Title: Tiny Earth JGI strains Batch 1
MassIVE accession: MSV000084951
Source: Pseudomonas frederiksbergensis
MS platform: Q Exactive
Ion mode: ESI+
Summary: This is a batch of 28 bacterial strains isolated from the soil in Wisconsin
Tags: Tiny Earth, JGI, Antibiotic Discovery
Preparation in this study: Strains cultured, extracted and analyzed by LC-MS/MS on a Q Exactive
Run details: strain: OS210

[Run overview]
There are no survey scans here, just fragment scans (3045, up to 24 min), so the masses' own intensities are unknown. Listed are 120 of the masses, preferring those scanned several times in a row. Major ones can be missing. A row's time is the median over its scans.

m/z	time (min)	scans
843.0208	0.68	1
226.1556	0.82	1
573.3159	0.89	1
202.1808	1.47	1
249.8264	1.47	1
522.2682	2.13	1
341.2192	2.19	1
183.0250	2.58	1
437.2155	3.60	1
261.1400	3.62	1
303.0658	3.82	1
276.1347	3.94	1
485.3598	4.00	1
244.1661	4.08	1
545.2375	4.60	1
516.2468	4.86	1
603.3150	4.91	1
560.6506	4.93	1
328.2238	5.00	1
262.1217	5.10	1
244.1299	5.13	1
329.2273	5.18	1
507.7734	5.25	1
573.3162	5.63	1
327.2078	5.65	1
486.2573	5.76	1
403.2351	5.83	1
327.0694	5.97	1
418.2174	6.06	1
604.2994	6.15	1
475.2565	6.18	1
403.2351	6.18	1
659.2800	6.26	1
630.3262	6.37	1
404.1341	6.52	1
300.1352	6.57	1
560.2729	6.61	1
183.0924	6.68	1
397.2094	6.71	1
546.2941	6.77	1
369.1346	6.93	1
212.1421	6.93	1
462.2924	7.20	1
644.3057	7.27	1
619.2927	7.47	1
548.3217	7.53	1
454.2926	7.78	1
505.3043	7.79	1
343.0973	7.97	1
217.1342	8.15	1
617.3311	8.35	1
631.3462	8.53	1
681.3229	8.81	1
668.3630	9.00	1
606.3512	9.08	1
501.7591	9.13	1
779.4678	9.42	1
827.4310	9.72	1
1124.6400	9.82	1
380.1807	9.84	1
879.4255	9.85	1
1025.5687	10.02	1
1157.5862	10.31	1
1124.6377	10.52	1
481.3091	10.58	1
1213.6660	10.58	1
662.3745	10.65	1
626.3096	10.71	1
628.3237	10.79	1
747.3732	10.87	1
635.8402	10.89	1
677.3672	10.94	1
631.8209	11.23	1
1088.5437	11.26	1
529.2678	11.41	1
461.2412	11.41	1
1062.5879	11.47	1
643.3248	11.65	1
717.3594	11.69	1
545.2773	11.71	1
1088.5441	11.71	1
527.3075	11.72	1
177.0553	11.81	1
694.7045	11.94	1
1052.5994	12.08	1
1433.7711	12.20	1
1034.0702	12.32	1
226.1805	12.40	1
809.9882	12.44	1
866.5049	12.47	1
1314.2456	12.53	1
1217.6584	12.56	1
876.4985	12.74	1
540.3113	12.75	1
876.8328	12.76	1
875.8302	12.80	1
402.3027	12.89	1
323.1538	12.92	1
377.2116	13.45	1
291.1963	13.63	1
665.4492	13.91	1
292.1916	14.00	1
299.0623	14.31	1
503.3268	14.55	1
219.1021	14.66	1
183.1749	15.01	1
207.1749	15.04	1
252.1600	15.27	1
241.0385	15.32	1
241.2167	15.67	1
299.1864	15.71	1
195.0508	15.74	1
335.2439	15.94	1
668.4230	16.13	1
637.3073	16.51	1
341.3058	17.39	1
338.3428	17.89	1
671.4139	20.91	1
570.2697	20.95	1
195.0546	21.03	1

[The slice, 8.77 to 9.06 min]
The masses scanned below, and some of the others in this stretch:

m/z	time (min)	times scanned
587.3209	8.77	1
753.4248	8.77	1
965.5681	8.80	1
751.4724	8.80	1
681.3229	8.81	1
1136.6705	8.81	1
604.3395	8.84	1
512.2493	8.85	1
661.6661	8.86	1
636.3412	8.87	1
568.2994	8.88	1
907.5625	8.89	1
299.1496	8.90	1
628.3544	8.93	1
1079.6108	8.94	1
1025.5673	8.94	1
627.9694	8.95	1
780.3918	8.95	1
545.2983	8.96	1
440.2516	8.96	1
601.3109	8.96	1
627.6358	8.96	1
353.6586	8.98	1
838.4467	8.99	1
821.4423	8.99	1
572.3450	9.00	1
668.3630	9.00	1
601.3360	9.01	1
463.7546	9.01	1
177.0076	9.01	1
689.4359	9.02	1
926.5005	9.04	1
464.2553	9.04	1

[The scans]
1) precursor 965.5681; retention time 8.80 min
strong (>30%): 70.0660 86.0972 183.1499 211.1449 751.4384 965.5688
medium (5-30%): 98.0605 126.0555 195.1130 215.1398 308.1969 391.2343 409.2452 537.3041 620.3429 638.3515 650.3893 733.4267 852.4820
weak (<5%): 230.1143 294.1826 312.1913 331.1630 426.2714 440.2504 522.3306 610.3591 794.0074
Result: [M+H]+ of C45H76N10O13; a weak lead is CCC(C)C(N)C(=O)N1CCCC1C(=O)N1CCCC1C(=O)NC(CC(C)C)C(=O)NC(C(=O)NC(CCC(N)=O)C(=O)NC(C(=O)N1CCCC1C(=O)NC(C(=O)O)C(C)C)C(C)O)C(C)O or something close to it. Class: Polypeptides.
Assigned peaks: m/z 70.0660 C4H8N+; m/z 86.0972 C5H12N+; m/z 98.0605 C5H8NO+; m/z 126.0555 C6H8NO2+; m/z 183.1499 C10H19N2O+; m/z 195.1130 C10H15N2O2+; m/z 211.1449 C11H19N2O2+; m/z 215.1398 C10H19N2O3+; m/z 230.1143 C9H16N3O4+; m/z 294.1826 C15H24N3O3+; m/z 308.1969 C14H24N6O2+•; m/z 391.2343 C19H35O8+; m/z 440.2504 C19H38NO10+; m/z 965.5688 C45H77N10O13+ precursor

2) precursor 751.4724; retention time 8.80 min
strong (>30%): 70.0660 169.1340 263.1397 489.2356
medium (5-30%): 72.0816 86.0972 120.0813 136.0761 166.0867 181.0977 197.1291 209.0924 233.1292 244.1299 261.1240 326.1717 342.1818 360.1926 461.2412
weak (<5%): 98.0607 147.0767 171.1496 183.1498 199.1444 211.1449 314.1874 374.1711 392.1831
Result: Small ions: 169.1340 C9H17N2O+, 136.0761 C8H10NO+, 120.0813 C8H10N+, 86.0972 C5H12N+. Often a marker: 136.0761 (tyrosine immonium); isomers are possible.

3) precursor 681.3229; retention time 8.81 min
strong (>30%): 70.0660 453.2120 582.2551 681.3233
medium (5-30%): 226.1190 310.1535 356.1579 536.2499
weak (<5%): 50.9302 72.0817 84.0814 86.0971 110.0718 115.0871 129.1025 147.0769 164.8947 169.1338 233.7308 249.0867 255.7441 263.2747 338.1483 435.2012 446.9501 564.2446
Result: Likely formula C32H46N6O9 ([M+Na]+, ion C32H46N6NaO9+).
Assigned peaks: m/z 70.0660 C4H8N+; m/z 72.0817 C4H10N+; m/z 86.0971 C5H12N+; m/z 110.0718 C5H8N3+; m/z 129.1025 C6H13N2O+; m/z 226.1190 C10H16N3O3+; m/z 310.1535 C16H21N3NaO2+; m/z 338.1483 C17H21N3NaO3+; m/z 356.1579 C14H22N5O6+; m/z 536.2499 C26H35N5NaO6+; m/z 564.2446 C27H35N5NaO7+; m/z 582.2551 C27H37N5NaO8+ loss of C5H9NO; m/z 681.3233 C32H46N6NaO9+ precursor

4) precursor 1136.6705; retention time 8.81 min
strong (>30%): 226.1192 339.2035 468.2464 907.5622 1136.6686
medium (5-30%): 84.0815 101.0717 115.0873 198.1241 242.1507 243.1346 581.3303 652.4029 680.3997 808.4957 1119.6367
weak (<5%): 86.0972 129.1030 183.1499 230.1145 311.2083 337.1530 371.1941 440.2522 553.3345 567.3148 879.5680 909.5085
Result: Small ions: 115.0873 C5H11N2O+, 101.0717 C4H9N2O+, 84.0815 C5H10N+.

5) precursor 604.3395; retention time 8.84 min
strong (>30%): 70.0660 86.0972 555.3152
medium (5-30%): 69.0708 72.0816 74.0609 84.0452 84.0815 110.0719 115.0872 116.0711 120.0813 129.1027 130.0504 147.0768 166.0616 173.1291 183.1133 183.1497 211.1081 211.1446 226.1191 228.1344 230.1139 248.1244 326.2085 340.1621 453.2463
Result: Small ions: 173.1291 C8H17N2O2+, 147.0768 C5H11N2O3+, 130.0504 C5H8NO3+, 129.1027 C6H13N2O+, 120.0813 C8H10N+, 116.0711 C5H10NO2+, 115.0872 C5H11N2O+, 110.0719 C5H8N3+, 86.0972 C5H12N+, 84.0815 C5H10N+. Often a marker: 86.0972 (leucine or isoleucine immonium), 84.0815 (lysine or pipecolate immonium); isomers are possible.

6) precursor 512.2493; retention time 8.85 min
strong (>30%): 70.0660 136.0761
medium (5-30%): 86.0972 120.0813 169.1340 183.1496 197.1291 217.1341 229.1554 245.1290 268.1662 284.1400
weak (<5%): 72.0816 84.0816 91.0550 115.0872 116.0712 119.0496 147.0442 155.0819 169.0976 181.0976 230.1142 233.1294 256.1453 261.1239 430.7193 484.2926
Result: Small ions: 169.1340 C9H17N2O+, 136.0761 C8H10NO+, 120.0813 C8H10N+, 86.0972 C5H12N+. Often a marker: 136.0761 (tyrosine immonium); isomers are possible.

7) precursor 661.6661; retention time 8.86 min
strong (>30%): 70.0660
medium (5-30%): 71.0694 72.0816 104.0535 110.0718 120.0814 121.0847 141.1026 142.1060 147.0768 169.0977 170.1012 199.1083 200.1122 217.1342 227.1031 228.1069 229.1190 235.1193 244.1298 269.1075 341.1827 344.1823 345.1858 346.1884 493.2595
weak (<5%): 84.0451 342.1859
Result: Small ions: 169.0977 C8H13N2O2+, 147.0768 C5H11N2O3+, 141.1026 C7H13N2O+, 120.0814 C8H10N+, 110.0718 C5H8N3+. Often a marker: 120.0814 (phenylalanine immonium); isomers are possible.

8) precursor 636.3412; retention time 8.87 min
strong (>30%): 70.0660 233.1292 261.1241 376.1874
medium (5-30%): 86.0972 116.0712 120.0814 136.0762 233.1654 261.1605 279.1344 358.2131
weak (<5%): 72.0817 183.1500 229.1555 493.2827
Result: Likely formula C34H45N5O7 ([M+H]+, ion C34H46N5O7+).
Assigned peaks: m/z 70.0660 C4H8N+; m/z 86.0972 C5H12N+; m/z 116.0712 C5H10NO2+; m/z 120.0814 C8H10N+; m/z 136.0762 C8H10NO+; m/z 233.1292 C13H17N2O2+; m/z 233.1654 C14H21N2O+; m/z 261.1241 C14H17N2O3+; m/z 261.1605 C15H21N2O2+; m/z 279.1344 C14H19N2O4+; m/z 358.2131 C20H28N3O3+; m/z 376.1874 C19H26N3O5+
Ranked candidates for C34H45N5O7 [M+H]+: CCC(C)C(NC(=O)C(N)Cc1ccccc1)C(=O)N1CCCC1C(=O)NC(Cc1ccc(O)cc1)C(=O)N1CCCC1C(=O)O (in silico) 0.07; CC(C)CC(NC(=O)C(N)Cc1ccccc1)C(=O)N1CCCC1C(=O)NC(Cc1ccc(O)cc1)C(=O)N1CCCC1C(=O)O (in silico) 0.03; something else 0.90

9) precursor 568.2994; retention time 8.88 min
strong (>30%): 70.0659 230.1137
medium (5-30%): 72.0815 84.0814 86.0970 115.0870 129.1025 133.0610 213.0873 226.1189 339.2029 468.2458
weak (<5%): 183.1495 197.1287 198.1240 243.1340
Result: Best ion formula, uncertain: C26H42N5O9+.
Assigned peaks: m/z 70.0659 C4H8N+; m/z 72.0815 C4H10N+; m/z 84.0814 C5H10N+; m/z 86.0970 C5H12N+; m/z 115.0870 C5H11N2O+; m/z 129.1025 C6H13N2O+; m/z 133.0610 C4H9N2O3+; m/z 198.1240 C9H16N3O2+; m/z 213.0873 C9H13N2O4+; m/z 226.1189 C10H16N3O3+; m/z 230.1137 C9H16N3O4+; m/z 468.2458 C21H34N5O7+

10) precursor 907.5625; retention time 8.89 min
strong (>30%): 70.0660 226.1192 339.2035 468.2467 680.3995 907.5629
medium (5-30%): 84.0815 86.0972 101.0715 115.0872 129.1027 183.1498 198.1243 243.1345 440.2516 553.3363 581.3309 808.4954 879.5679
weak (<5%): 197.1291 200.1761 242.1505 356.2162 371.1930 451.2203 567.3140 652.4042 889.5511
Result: Likely formula C43H74N10O11 ([M+H]+, ion C43H75N10O11+). Class: Carboxylic acids and derivatives.
Assigned peaks: m/z 70.0660 C4H8N+; m/z 84.0815 C5H10N+; m/z 86.0972 C5H12N+; m/z 101.0715 C4H9N2O+; m/z 115.0872 C5H11N2O+; m/z 129.1027 C6H13N2O+; m/z 183.1498 C10H19N2O+; m/z 197.1291 C10H17N2O2+; m/z 198.1243 C9H16N3O2+; m/z 200.1761 C10H22N3O+; m/z 226.1192 C10H16N3O3+; m/z 242.1505 C11H20N3O3+; m/z 243.1345 C11H19N2O4+; m/z 581.3309 C27H45N6O8+; m/z 652.4042 C31H54N7O8+; m/z 680.3995 C32H54N7O9+; m/z 808.4954 C38H66N9O10+ loss of C5H9NO; m/z 879.5679 C42H75N10O10+ loss of CO; m/z 907.5629 C43H75N10O11+ precursor

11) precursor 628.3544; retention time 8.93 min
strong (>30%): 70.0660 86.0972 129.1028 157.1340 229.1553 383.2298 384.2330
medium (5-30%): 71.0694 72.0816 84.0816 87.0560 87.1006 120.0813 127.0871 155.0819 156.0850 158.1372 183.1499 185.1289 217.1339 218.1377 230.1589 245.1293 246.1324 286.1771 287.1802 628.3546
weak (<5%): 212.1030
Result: Best ion formula, uncertain: C32H47N6O7+. What was isolated is the M+1 isotope of that ion.

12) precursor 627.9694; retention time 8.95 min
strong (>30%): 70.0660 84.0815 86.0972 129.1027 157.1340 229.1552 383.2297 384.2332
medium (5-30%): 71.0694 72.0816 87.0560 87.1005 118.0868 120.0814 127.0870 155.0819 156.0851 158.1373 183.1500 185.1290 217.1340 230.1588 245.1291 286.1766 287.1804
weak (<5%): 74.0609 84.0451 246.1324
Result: Small ions: 157.1340 C8H17N2O+, 155.0819 C7H11N2O2+, 129.1027 C6H13N2O+, 127.0870 C6H11N2O+, 120.0814 C8H10N+, 118.0868 C5H12NO2+, 87.0560 C3H7N2O+, 86.0972 C5H12N+, 84.0815 C5H10N+. Often a marker: 120.0814 (phenylalanine immonium), 86.0972 (leucine or isoleucine immonium), 84.0815 (lysine or pipecolate immonium); isomers are possible.

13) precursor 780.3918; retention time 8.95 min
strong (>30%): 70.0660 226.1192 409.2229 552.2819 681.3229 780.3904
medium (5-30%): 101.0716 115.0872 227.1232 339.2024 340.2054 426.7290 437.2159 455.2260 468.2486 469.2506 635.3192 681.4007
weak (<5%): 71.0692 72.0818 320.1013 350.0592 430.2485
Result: Likely formula C37H55N7O10 ([M+Na]+, ion C37H55N7NaO10+). This scan alone may not settle the call.
Assigned peaks: m/z 70.0660 C4H8N+; m/z 72.0818 C4H10N+; m/z 101.0716 C4H9N2O+; m/z 115.0872 C5H11N2O+; m/z 226.1192 C10H16N3O3+; m/z 320.1013 C16H15N3NaO3+; m/z 340.2054 C23H27NNa+; m/z 430.2485 C25H33N3NaO2+; m/z 635.3192 C31H44N6NaO7+; m/z 681.3229 C32H46N6NaO9+ loss of C5H9NO; m/z 681.4007 C36H53N6O7+ loss of CH2NNaO3; m/z 780.3904 C37H55N7NaO10+ precursor

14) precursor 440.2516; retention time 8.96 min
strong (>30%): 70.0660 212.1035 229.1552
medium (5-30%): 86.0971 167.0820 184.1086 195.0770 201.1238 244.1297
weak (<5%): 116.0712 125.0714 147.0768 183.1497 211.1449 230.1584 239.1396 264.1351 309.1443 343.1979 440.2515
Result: Likely formula C20H33N5O6 ([M+H]+, ion C20H34N5O6+). This scan alone may not settle the call.
Assigned peaks: m/z 70.0660 C4H8N+; m/z 86.0971 C5H12N+; m/z 167.0820 C8H11N2O2+; m/z 183.1497 C10H19N2O+; m/z 184.1086 C8H14N3O2+; m/z 195.0770 C9H11N2O3+; m/z 201.1238 C9H17N2O3+; m/z 212.1035 C9H14N3O3+; m/z 229.1552 C11H21N2O3+; m/z 244.1297 C10H18N3O4+; m/z 440.2515 C20H34N5O6+ precursor

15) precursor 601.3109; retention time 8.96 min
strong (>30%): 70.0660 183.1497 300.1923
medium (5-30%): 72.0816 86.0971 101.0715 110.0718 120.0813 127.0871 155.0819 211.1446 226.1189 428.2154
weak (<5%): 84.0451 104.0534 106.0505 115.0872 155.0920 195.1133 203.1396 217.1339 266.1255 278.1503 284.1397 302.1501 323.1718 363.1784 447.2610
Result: Small ions: 155.0819 C7H11N2O2+, 127.0871 C6H11N2O+, 120.0813 C8H10N+, 110.0718 C5H8N3+, 101.0715 C4H9N2O+, 86.0971 C5H12N+. Often a marker: 120.0813 (phenylalanine immonium); isomers are possible.

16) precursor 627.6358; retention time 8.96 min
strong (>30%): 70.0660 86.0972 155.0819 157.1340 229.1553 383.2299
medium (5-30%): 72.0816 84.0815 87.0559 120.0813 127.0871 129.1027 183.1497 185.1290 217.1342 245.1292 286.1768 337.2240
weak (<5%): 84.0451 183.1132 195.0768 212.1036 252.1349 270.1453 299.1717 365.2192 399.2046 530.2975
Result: Small ions: 157.1340 C8H17N2O+, 155.0819 C7H11N2O2+, 129.1027 C6H13N2O+, 127.0871 C6H11N2O+, 120.0813 C8H10N+, 87.0559 C3H7N2O+, 86.0972 C5H12N+, 84.0815 C5H10N+. Often a marker: 120.0813 (phenylalanine immonium), 86.0972 (leucine or isoleucine immonium), 84.0815 (lysine or pipecolate immonium); isomers are possible.

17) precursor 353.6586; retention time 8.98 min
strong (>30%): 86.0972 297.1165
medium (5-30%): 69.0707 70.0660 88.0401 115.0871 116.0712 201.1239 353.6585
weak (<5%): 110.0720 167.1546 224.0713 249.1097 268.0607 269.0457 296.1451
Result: Small ions: 116.0712 C5H10NO2+, 115.0871 C5H11N2O+, 88.0401 C3H6NO2+, 86.0972 C5H12N+. Often a marker: 86.0972 (leucine or isoleucine immonium); isomers are possible.

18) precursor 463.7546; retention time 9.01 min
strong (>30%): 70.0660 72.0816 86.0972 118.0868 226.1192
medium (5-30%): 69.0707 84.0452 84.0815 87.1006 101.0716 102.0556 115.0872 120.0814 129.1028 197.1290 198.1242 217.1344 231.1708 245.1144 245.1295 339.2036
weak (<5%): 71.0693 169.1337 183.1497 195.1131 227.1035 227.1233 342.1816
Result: Small ions: 129.1028 C6H13N2O+, 120.0814 C8H10N+, 118.0868 C5H12NO2+, 115.0872 C5H11N2O+, 102.0556 C4H8NO2+, 101.0716 C4H9N2O+, 86.0972 C5H12N+, 84.0815 C5H10N+, 84.0452 C4H6NO+. Often a marker: 86.0972 (leucine or isoleucine immonium), 84.0815 (lysine or pipecolate immonium), 84.0452 (glutamate or glutamine fragment); isomers are possible.

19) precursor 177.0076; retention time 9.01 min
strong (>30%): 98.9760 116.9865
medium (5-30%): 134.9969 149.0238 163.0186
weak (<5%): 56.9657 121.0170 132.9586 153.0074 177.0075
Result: Likely calcium adduct ion: CaC4H9O5+.

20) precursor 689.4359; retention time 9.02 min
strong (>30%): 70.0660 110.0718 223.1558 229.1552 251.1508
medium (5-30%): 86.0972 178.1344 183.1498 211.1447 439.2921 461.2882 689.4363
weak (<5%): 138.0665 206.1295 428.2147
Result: [M+H]+ of C34H56N8O7; a weak lead is CC(C)CC(NC(=O)C1CCCN1C(=O)C(CC(C)C)NC(=O)C1CCCN1C(=O)C(CC(C)C)NC(=O)C(N)Cc1cnc[nH]1)C(=O)O or something close to it.
Assigned peaks: m/z 70.0660 C4H8N+; m/z 86.0972 C5H12N+; m/z 110.0718 C5H8N3+; m/z 138.0665 C6H8N3O+; m/z 178.1344 C10H16N3+; m/z 183.1498 C10H19N2O+; m/z 211.1447 C11H19N2O2+; m/z 229.1552 C11H21N2O3+; m/z 439.2921 C22H39N4O5+; m/z 461.2882 C23H37N6O4+; m/z 689.4363 C34H57N8O7+ precursor
Ranked candidates for C34H56N8O7 [M+H]+: CC(C)CC(NC(=O)C1CCCN1C(=O)C(CC(C)C)NC(=O)C1CCCN1C(=O)C(CC(C)C)NC(=O)C(N)Cc1cnc[nH]1)C(=O)O 0.31; CC(C)CC(N)C(=O)NC(Cc1cnc[nH]1)C(=O)NC(CC(C)C)C(=O)N1CCCC1C(=O)NC(CC(C)C)C(=O)N1CCCC1C(=O)O 0.04; something else 0.65

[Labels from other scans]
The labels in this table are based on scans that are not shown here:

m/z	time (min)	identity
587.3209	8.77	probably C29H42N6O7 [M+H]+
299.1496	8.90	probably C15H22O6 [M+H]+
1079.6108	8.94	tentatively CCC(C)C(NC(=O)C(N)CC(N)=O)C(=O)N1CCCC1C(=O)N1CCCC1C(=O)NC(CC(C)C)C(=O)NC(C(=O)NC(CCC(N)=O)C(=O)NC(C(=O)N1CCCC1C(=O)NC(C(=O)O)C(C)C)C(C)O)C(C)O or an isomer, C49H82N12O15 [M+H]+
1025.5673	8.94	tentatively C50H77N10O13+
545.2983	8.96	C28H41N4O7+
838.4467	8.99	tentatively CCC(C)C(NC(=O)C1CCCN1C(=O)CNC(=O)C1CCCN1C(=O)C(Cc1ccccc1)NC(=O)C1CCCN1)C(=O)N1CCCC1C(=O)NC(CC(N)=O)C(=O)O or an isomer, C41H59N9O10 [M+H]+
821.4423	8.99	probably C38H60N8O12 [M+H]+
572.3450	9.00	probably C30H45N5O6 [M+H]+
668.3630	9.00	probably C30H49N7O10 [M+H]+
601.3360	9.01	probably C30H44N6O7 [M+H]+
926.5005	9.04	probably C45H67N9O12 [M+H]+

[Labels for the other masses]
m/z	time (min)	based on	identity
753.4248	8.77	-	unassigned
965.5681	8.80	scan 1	tentatively CCC(C)C(N)C(=O)N1CCCC1C(=O)N1CCCC1C(=O)NC(CC(C)C)C(=O)NC(C(=O)NC(CCC(N)=O)C(=O)NC(C(=O)N1CCCC1C(=O)NC(C(=O)O)C(C)C)C(C)O)C(C)O or an isomer, C45H76N10O13 [M+H]+
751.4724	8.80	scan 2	unassigned
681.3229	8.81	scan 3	probably C32H46N6O9 [M+Na]+
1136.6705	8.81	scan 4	unassigned
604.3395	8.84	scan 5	unassigned
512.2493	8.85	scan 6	unassigned
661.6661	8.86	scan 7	unassigned
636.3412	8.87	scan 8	probably C34H45N5O7 [M+H]+
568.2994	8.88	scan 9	tentatively C26H42N5O9+
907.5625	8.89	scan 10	probably C43H74N10O11 [M+H]+
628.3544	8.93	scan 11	perhaps an isotope peak of C32H47N6O7+
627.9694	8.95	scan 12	unassigned
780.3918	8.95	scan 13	probably C37H55N7O10 [M+Na]+
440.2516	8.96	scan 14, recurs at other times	probably C20H33N5O6 [M+H]+ (perhaps background, or a peak's tail)
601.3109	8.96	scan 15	unassigned
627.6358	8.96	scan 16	unassigned
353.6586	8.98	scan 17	unassigned
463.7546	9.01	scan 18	unassigned
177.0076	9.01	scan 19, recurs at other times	probably a calcium adduct ion (perhaps background, or a peak's tail)
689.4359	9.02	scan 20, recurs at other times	tentatively CC(C)CC(NC(=O)C1CCCN1C(=O)C(CC(C)C)NC(=O)C1CCCN1C(=O)C(CC(C)C)NC(=O)C(N)Cc1cnc[nH]1)C(=O)O or an isomer, C34H56N8O7 [M+H]+ (perhaps background, or a peak's tail)
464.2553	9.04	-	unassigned